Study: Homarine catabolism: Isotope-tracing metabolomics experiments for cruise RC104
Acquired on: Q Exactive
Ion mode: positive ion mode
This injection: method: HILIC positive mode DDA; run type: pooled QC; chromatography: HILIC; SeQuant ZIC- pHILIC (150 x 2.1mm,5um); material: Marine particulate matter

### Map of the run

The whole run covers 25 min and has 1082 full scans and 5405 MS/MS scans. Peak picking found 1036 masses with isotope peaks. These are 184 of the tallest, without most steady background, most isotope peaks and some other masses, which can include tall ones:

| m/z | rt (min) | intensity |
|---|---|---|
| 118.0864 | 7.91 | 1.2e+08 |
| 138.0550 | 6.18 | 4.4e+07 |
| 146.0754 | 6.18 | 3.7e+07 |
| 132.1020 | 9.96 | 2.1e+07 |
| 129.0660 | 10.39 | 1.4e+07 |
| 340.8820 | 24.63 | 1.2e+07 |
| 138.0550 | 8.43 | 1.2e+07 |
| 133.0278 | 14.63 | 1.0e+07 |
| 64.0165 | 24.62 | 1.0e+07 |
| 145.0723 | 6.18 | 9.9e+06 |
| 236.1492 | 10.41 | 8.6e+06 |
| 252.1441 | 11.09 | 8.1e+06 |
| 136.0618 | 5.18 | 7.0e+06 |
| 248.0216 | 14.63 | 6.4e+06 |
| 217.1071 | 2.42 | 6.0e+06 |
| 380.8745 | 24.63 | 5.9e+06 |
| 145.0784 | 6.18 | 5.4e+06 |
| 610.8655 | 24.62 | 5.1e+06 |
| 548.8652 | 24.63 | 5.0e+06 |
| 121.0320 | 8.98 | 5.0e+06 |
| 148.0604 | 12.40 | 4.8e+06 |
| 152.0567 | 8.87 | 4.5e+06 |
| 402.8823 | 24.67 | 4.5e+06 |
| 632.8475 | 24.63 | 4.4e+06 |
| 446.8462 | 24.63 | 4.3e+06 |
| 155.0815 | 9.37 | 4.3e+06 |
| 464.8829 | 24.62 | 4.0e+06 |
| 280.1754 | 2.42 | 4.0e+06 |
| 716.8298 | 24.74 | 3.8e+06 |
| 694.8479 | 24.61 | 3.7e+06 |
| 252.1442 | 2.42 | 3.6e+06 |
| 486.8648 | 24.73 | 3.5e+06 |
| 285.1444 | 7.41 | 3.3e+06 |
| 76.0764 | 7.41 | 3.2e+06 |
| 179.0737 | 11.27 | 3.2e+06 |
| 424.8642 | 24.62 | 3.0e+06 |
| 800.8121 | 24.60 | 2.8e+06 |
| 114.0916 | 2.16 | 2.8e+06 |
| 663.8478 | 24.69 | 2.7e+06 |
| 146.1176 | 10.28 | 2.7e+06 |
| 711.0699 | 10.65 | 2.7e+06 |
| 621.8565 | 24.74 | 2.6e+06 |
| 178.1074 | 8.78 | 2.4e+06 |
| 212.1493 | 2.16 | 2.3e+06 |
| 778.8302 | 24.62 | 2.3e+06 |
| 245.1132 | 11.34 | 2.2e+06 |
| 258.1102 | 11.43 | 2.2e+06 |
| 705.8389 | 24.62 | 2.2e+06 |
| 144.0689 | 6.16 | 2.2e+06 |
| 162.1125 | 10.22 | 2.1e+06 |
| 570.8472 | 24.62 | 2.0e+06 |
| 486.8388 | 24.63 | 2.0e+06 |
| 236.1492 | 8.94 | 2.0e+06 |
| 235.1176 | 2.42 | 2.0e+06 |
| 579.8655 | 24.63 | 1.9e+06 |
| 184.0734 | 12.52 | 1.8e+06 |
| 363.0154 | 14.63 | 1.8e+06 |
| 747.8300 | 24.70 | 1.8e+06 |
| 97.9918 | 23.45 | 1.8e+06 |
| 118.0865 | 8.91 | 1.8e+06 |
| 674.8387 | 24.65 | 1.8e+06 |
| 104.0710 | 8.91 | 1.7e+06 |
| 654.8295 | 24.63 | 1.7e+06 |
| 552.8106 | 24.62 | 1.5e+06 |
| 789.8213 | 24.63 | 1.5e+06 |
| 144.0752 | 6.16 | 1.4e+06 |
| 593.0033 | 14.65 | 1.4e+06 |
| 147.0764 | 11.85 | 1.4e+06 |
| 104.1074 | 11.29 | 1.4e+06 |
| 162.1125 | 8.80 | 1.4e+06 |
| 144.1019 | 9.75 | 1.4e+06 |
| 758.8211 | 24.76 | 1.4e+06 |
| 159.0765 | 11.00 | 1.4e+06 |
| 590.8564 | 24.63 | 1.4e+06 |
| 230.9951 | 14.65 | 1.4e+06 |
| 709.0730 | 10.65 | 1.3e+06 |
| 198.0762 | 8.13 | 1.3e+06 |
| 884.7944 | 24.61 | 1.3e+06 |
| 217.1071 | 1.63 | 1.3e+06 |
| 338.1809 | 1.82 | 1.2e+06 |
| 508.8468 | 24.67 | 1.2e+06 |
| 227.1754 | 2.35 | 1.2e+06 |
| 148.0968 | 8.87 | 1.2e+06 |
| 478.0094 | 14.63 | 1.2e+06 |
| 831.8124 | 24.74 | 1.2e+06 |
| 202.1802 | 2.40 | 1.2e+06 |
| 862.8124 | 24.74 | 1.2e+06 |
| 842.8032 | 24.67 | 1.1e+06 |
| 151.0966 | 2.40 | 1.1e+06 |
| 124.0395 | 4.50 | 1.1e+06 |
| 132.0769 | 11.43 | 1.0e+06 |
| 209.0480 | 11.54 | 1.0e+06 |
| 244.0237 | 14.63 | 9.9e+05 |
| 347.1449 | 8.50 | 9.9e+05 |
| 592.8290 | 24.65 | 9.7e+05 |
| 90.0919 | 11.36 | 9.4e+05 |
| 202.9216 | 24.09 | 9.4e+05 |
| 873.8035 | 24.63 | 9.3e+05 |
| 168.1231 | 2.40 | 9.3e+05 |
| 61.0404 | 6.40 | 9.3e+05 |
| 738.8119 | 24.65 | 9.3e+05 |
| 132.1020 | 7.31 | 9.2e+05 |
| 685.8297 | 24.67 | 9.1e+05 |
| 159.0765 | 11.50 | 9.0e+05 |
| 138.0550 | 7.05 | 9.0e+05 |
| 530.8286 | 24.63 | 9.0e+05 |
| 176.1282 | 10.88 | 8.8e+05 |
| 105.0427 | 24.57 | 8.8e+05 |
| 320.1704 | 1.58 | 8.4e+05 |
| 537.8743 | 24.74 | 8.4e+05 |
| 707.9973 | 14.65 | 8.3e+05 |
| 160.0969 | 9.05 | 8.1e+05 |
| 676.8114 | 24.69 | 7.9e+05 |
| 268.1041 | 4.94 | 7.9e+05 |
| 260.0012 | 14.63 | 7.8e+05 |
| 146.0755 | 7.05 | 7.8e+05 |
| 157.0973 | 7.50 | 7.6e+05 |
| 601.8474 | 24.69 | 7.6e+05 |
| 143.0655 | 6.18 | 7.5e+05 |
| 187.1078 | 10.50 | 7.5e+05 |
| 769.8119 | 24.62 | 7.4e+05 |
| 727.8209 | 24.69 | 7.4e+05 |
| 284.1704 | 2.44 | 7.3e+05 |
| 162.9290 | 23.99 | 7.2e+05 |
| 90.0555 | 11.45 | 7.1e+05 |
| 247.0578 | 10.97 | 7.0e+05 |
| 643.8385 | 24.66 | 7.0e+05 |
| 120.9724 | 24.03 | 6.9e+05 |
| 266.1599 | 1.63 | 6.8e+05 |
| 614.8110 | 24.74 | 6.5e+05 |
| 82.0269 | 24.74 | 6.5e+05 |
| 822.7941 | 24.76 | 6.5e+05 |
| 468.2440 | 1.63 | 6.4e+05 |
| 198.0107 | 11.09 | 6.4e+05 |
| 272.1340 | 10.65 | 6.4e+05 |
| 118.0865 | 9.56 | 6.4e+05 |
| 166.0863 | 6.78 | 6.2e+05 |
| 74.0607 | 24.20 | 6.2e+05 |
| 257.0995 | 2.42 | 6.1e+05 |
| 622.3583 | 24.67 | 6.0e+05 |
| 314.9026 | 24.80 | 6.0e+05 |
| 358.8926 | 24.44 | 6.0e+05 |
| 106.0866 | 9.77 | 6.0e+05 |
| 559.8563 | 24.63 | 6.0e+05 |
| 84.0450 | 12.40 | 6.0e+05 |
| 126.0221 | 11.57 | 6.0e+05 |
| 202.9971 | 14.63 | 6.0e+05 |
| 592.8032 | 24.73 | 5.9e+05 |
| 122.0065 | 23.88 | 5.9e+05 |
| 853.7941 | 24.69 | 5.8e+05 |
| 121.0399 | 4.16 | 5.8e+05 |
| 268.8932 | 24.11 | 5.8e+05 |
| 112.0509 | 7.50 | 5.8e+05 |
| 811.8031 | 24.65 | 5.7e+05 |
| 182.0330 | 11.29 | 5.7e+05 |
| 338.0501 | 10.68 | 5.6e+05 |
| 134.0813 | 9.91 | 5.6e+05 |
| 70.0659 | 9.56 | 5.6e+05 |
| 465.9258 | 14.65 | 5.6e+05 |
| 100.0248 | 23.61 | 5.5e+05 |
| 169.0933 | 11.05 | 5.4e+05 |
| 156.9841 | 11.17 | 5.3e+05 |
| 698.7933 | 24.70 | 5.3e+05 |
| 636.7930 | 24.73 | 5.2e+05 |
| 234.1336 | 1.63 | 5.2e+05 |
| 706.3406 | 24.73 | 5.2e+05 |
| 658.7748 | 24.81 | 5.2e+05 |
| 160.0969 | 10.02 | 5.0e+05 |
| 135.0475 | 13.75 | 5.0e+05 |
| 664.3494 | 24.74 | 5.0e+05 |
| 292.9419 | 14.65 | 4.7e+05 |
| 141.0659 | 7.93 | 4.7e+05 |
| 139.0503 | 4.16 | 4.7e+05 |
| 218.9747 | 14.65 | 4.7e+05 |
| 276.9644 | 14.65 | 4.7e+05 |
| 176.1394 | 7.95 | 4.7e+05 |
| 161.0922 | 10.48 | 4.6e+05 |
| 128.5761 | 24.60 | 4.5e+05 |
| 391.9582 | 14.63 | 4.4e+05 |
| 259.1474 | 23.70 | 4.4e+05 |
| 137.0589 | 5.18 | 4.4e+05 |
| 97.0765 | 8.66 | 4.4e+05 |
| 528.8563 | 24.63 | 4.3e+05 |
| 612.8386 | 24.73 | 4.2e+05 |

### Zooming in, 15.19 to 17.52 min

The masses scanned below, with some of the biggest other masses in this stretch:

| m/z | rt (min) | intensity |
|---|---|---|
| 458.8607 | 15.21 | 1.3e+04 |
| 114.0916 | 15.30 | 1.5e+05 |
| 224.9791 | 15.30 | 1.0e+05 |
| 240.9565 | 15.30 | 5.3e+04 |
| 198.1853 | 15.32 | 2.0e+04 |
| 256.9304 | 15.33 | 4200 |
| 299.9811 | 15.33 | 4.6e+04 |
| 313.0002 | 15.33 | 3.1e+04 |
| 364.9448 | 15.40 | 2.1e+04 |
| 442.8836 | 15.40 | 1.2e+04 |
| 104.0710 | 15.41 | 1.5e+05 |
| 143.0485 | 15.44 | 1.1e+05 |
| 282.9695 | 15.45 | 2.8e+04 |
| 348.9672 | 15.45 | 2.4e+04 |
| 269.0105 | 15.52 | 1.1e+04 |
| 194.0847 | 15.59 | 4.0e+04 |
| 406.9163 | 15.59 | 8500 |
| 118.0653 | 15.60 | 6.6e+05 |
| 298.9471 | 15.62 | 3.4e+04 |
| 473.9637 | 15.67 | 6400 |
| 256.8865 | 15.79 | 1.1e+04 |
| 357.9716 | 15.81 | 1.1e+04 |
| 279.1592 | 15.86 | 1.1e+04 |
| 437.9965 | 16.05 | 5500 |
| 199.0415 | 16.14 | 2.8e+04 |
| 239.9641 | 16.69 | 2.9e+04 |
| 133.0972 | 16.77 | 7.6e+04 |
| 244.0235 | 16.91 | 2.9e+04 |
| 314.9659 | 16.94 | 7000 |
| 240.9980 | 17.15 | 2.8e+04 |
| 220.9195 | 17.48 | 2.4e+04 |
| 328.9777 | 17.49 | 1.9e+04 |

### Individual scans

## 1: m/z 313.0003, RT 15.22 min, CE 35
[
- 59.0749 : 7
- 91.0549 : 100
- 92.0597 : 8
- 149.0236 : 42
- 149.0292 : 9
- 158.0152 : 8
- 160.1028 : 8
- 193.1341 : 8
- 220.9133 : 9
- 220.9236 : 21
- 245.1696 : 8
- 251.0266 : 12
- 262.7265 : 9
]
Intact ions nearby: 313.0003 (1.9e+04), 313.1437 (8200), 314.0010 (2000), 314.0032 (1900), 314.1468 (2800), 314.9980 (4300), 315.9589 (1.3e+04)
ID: Low-mass fragments fit 91.0549 C7H7+. Formula candidates: C12H9O8S+ 0.12. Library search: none.

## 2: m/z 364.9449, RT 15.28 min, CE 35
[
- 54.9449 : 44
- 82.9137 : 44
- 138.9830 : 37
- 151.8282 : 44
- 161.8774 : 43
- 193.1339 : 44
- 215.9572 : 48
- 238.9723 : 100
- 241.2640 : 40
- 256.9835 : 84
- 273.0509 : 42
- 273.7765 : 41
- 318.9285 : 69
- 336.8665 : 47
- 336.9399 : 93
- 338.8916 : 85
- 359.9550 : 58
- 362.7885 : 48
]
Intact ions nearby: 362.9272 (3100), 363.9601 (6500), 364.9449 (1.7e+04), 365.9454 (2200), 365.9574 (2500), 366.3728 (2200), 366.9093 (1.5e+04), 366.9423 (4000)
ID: Reads as inorganic or metal-containing ion.

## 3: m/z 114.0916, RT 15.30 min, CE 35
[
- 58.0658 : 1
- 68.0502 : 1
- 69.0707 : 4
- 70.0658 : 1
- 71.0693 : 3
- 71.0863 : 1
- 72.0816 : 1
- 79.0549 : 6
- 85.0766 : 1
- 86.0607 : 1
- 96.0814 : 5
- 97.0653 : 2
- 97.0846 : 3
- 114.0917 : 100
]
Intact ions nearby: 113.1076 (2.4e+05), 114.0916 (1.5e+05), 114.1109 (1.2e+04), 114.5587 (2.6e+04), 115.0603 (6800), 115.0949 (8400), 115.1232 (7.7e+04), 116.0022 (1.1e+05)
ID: Ion C6H12NO+, likely [M+H]+ of C6H11NO; structure open.
Peak assignments:
- 114.0917 C6H12NO+ (precursor)
- 97.0653 C6H9O+ loss of NH3
- 96.0814 C6H10N+ loss of H2O
- 86.0607 C4H8NO+ loss of C2H4
- 79.0549 C6H7+ loss of H2O + NH3
- 72.0816 C4H10N+ loss of C2H2O
- 71.0863 C5H11+ loss of HNCO
- 70.0658 C4H8N+ loss of C2H4O
- 69.0707 C5H9+ loss of CH3NO
- 68.0502 C4H6N+ loss of C2H6O
- 58.0658 C3H8N+ loss of C3H4O
Ranked candidates:
- Caprolactam, OC1=NCCCCC1 as [M+H]+ (0.11)
- 3-iminohexan-2-one, CCCC(=N)C(C)=O as [M+H]+ (0.11)
- Aminocaproic acid, NCCCCCC(=O)O as [M+H-H2O]+ (0.09)
- Leucine, CC(C)CC(N)C(=O)O as [M+H-H2O]+ (0.03)
- something else (0.66)

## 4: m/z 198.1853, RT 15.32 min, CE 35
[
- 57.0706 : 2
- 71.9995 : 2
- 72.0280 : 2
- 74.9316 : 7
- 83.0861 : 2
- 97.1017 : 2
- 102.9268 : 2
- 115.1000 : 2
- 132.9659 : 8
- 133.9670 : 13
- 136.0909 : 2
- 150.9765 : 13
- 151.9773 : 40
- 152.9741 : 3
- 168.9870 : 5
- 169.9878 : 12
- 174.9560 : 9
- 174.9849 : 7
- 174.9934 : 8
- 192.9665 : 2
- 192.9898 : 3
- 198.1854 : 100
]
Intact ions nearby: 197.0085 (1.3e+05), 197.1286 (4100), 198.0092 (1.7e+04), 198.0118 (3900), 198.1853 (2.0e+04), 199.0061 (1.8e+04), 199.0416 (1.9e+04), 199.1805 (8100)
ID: Reads as inorganic or metal-containing ion. The spectrum may be mixed.

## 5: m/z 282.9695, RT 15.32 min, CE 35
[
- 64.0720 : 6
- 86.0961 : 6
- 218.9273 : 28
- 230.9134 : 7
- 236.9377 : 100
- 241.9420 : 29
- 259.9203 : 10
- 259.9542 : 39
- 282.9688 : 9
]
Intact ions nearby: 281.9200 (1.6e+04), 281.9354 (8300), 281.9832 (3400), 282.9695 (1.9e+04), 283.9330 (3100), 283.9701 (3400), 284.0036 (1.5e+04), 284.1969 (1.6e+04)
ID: Reads as inorganic or metal-containing ion.

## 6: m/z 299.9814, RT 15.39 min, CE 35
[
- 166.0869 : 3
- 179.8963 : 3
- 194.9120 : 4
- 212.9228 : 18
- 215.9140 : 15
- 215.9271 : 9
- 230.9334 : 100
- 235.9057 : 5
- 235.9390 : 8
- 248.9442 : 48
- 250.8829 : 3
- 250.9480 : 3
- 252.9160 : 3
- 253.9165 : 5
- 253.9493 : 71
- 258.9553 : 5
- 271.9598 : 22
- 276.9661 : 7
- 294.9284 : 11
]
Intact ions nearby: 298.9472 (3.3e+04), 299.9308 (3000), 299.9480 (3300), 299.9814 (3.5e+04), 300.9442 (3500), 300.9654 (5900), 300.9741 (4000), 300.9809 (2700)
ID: Reads as inorganic or metal-containing ion.

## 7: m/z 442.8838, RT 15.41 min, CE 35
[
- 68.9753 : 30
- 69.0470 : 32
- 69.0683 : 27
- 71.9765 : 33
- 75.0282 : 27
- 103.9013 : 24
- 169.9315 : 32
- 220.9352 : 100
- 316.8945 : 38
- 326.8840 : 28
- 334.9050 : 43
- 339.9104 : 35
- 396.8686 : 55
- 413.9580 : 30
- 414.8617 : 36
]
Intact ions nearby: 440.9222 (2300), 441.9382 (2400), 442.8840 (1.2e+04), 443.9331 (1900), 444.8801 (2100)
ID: Reads as inorganic or metal-containing ion.

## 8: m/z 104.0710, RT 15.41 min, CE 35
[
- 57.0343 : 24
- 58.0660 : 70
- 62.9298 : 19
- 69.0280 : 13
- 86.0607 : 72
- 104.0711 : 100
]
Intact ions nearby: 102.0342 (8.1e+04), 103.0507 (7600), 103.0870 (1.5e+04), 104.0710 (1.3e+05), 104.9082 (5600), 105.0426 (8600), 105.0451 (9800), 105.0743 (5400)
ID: Ion C4H10NO2+, likely [M+H]+ of C4H9NO2; structure open.
Peak assignments:
- 104.0711 C4H10NO2+ (precursor)
- 86.0607 C4H8NO+ loss of H2O
- 58.0660 C3H8N+ loss of CH2O2
- 57.0343 C3H5O+ loss of CH5NO
Ranked candidates for C4H9NO2 [M+H]+:
- 3-aminoisobutanoic acid, CC(CN)C(=O)O (0.34)
- something else (0.66)

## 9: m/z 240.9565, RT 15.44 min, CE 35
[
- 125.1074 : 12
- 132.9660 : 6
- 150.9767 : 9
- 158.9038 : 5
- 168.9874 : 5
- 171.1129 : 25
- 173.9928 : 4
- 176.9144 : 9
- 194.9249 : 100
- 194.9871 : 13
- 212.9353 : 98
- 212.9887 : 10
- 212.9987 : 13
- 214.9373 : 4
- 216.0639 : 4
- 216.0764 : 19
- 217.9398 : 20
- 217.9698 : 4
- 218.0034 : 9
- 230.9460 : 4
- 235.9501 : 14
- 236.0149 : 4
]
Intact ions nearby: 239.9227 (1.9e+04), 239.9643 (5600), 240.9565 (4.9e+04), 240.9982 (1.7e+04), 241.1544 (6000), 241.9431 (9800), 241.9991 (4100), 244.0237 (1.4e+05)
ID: Reads as inorganic or metal-containing ion.

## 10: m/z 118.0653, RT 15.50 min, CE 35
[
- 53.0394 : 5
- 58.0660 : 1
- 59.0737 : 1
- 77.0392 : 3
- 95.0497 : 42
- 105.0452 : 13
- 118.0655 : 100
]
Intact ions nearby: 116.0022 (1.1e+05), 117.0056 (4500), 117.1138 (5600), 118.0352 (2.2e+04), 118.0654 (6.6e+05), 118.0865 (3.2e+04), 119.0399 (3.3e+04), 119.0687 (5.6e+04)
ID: Best ion formula, uncertain: C8H8N+.

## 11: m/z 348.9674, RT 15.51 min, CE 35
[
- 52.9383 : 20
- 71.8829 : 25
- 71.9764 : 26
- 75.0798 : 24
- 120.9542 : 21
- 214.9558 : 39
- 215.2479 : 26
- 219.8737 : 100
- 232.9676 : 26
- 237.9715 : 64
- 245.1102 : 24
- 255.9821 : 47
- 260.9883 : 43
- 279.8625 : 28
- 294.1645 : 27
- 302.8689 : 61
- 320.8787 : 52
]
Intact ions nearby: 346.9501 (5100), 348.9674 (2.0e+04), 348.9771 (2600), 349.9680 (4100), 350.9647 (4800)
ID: Reads as inorganic or metal-containing ion.

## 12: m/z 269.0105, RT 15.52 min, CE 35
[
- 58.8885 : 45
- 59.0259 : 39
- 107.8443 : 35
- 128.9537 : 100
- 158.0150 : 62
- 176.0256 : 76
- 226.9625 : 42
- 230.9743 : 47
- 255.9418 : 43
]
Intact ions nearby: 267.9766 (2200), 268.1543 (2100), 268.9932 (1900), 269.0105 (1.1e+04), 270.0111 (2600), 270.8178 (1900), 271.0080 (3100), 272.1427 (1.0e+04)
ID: Reads as inorganic or metal-containing ion.

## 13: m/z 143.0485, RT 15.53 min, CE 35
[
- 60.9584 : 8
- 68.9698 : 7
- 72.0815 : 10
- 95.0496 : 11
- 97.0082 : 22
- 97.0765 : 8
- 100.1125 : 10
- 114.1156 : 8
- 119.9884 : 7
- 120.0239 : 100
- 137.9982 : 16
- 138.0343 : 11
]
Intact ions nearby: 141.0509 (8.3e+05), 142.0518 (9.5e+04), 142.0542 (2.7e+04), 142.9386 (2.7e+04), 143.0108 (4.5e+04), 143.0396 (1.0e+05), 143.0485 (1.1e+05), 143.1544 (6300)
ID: Low-mass fragments fit 95.0496 C6H7O+. No confident formula. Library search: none. The spectrum may be mixed.

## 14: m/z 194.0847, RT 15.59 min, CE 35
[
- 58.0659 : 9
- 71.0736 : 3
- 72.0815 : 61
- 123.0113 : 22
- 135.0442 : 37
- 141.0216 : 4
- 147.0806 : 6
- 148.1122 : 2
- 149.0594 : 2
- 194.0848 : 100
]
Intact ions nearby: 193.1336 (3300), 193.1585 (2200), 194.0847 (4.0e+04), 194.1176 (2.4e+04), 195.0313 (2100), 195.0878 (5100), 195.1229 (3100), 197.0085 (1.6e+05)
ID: Best ion formula, uncertain: C7H16NO3S+.
Peak assignments:
- 194.0848 C7H16NO3S+ (precursor)
- 123.0113 C3H7O3S+ loss of C4H9N
- 72.0815 C4H10N+ loss of C3H6O3S
- 58.0659 C3H8N+ loss of C4H8O3S

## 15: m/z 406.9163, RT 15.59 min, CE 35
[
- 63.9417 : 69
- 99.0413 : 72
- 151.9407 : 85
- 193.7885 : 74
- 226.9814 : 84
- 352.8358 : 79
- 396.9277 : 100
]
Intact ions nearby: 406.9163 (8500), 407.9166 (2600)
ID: Reads as inorganic or metal-containing ion.

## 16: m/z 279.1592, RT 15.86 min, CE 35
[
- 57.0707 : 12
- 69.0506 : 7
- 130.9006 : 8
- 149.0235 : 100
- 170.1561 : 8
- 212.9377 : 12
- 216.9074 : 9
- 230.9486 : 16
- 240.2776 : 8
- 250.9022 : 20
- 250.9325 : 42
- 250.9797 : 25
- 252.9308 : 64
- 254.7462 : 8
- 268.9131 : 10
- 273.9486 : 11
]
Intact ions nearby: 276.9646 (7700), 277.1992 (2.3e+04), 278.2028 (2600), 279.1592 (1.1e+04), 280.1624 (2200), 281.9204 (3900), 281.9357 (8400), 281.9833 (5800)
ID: Ion C16H23O4+, likely [M+H]+ of C16H22O4; structure open. Much of the strong signal is not assigned to this ion.

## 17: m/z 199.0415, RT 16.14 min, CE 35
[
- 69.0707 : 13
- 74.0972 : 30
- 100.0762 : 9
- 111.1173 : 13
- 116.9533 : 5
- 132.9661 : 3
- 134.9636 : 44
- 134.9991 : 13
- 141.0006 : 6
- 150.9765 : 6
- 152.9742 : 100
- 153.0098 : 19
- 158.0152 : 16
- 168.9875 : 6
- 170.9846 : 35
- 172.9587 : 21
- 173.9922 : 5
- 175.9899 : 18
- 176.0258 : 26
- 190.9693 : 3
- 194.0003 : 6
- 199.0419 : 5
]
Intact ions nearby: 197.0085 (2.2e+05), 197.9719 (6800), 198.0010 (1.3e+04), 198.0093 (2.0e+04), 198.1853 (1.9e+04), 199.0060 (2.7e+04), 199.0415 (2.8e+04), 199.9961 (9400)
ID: No confident formula. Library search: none. The spectrum may be mixed.

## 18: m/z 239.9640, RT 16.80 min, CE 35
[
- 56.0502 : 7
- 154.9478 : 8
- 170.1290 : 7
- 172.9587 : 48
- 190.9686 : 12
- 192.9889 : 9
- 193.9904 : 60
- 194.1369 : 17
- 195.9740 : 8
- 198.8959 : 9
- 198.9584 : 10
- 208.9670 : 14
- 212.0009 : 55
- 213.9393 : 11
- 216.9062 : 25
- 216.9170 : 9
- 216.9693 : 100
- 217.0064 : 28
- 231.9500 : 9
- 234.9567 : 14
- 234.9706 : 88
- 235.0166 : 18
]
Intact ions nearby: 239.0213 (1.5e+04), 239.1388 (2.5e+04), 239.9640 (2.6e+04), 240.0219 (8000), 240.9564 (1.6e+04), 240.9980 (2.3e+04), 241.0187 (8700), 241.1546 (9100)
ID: Reads as inorganic or metal-containing ion. The spectrum may be mixed.

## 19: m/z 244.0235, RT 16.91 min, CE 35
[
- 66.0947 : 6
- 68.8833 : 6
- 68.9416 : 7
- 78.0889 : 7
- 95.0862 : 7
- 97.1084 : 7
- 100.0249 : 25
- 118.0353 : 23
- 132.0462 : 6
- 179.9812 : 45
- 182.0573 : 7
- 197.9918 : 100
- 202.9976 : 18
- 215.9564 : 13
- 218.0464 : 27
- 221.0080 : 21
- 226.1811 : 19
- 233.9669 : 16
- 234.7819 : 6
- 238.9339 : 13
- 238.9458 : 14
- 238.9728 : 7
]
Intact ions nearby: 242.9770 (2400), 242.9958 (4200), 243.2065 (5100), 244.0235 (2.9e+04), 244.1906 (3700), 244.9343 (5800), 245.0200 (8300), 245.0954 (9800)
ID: No confident formula. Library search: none.

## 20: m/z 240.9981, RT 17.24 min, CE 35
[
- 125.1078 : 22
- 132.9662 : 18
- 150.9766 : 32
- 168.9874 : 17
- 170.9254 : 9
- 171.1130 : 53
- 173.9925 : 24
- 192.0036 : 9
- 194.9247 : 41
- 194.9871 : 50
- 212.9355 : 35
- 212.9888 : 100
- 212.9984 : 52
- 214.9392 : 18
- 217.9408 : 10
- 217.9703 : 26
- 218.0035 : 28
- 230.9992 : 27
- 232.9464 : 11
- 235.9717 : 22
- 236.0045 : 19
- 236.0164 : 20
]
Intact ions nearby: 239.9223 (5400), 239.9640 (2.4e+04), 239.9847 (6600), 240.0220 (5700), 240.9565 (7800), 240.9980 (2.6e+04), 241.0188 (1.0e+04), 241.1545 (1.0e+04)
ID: No confident formula. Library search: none. The spectrum may be mixed.

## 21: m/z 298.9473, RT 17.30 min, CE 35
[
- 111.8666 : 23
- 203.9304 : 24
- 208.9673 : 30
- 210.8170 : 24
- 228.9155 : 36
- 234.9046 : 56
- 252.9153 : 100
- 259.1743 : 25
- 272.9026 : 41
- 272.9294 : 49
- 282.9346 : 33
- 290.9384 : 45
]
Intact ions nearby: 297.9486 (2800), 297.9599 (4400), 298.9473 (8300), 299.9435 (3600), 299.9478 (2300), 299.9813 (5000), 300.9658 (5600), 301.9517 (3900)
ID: Reads as inorganic or metal-containing ion.

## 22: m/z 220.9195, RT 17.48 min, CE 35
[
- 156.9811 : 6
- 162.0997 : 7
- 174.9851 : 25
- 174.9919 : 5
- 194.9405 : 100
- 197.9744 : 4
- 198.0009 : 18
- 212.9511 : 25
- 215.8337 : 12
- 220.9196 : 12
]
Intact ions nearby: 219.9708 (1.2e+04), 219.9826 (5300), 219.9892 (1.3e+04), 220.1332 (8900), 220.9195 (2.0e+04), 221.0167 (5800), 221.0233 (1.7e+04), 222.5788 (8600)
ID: Reads as inorganic or metal-containing ion. The spectrum may be mixed.

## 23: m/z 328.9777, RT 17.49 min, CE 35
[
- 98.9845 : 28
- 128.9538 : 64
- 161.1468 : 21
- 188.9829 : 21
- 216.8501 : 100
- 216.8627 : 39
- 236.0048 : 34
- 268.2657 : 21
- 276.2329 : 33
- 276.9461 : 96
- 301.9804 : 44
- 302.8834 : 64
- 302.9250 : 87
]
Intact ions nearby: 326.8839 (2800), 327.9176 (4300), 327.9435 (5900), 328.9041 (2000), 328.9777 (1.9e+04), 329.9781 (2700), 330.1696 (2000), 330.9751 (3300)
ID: Reads as inorganic or metal-containing ion.

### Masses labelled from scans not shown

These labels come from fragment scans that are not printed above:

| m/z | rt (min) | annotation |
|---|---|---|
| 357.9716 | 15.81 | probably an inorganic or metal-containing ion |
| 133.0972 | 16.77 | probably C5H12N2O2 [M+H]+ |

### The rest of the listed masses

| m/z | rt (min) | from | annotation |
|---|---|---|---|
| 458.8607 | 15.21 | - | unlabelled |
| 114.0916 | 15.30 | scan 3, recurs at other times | probably C6H11NO [M+H]+ (perhaps background, or a peak's tail) |
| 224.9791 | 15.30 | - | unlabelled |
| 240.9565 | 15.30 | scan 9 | probably an inorganic or metal-containing ion |
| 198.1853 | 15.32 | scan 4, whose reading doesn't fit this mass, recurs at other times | unlabelled (perhaps background, or a peak's tail) |
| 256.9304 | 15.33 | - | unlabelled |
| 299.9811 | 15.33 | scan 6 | probably an inorganic or metal-containing ion |
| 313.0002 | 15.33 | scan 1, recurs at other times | unlabelled (perhaps background, or a peak's tail) |
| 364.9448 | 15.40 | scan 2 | probably an inorganic or metal-containing ion |
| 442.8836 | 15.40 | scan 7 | probably an inorganic or metal-containing ion |
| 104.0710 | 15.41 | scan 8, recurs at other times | probably C4H9NO2 [M+H]+ (perhaps background, or a peak's tail) |
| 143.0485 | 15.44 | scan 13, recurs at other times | unlabelled (perhaps background, or a peak's tail) |
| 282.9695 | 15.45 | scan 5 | probably an inorganic or metal-containing ion |
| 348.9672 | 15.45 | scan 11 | probably an inorganic or metal-containing ion |
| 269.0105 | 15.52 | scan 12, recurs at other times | probably an inorganic or metal-containing ion (perhaps background, or a peak's tail) |
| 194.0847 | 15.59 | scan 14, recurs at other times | tentatively C7H16NO3S+ (perhaps background, or a peak's tail) |
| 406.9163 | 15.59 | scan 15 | probably an inorganic or metal-containing ion |
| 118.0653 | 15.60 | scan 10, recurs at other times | tentatively C8H8N+ (perhaps background, or a peak's tail) |
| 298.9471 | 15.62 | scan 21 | probably an inorganic or metal-containing ion |
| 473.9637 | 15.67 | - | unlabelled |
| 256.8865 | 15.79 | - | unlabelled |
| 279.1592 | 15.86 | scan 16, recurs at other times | probably C16H22O4 [M+H]+ (the spectrum may be mixed) (perhaps background, or a peak's tail) |
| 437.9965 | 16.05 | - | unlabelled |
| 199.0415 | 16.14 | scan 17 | unlabelled |
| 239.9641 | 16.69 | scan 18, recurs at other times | probably an inorganic or metal-containing ion (perhaps background, or a peak's tail) |
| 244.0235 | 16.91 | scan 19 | unlabelled |
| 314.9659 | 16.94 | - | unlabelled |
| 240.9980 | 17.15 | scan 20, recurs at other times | unlabelled (perhaps background, or a peak's tail) |
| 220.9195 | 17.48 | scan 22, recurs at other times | probably an inorganic or metal-containing ion (perhaps background, or a peak's tail) |
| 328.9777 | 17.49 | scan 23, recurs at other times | probably an inorganic or metal-containing ion (perhaps background, or a peak's tail) |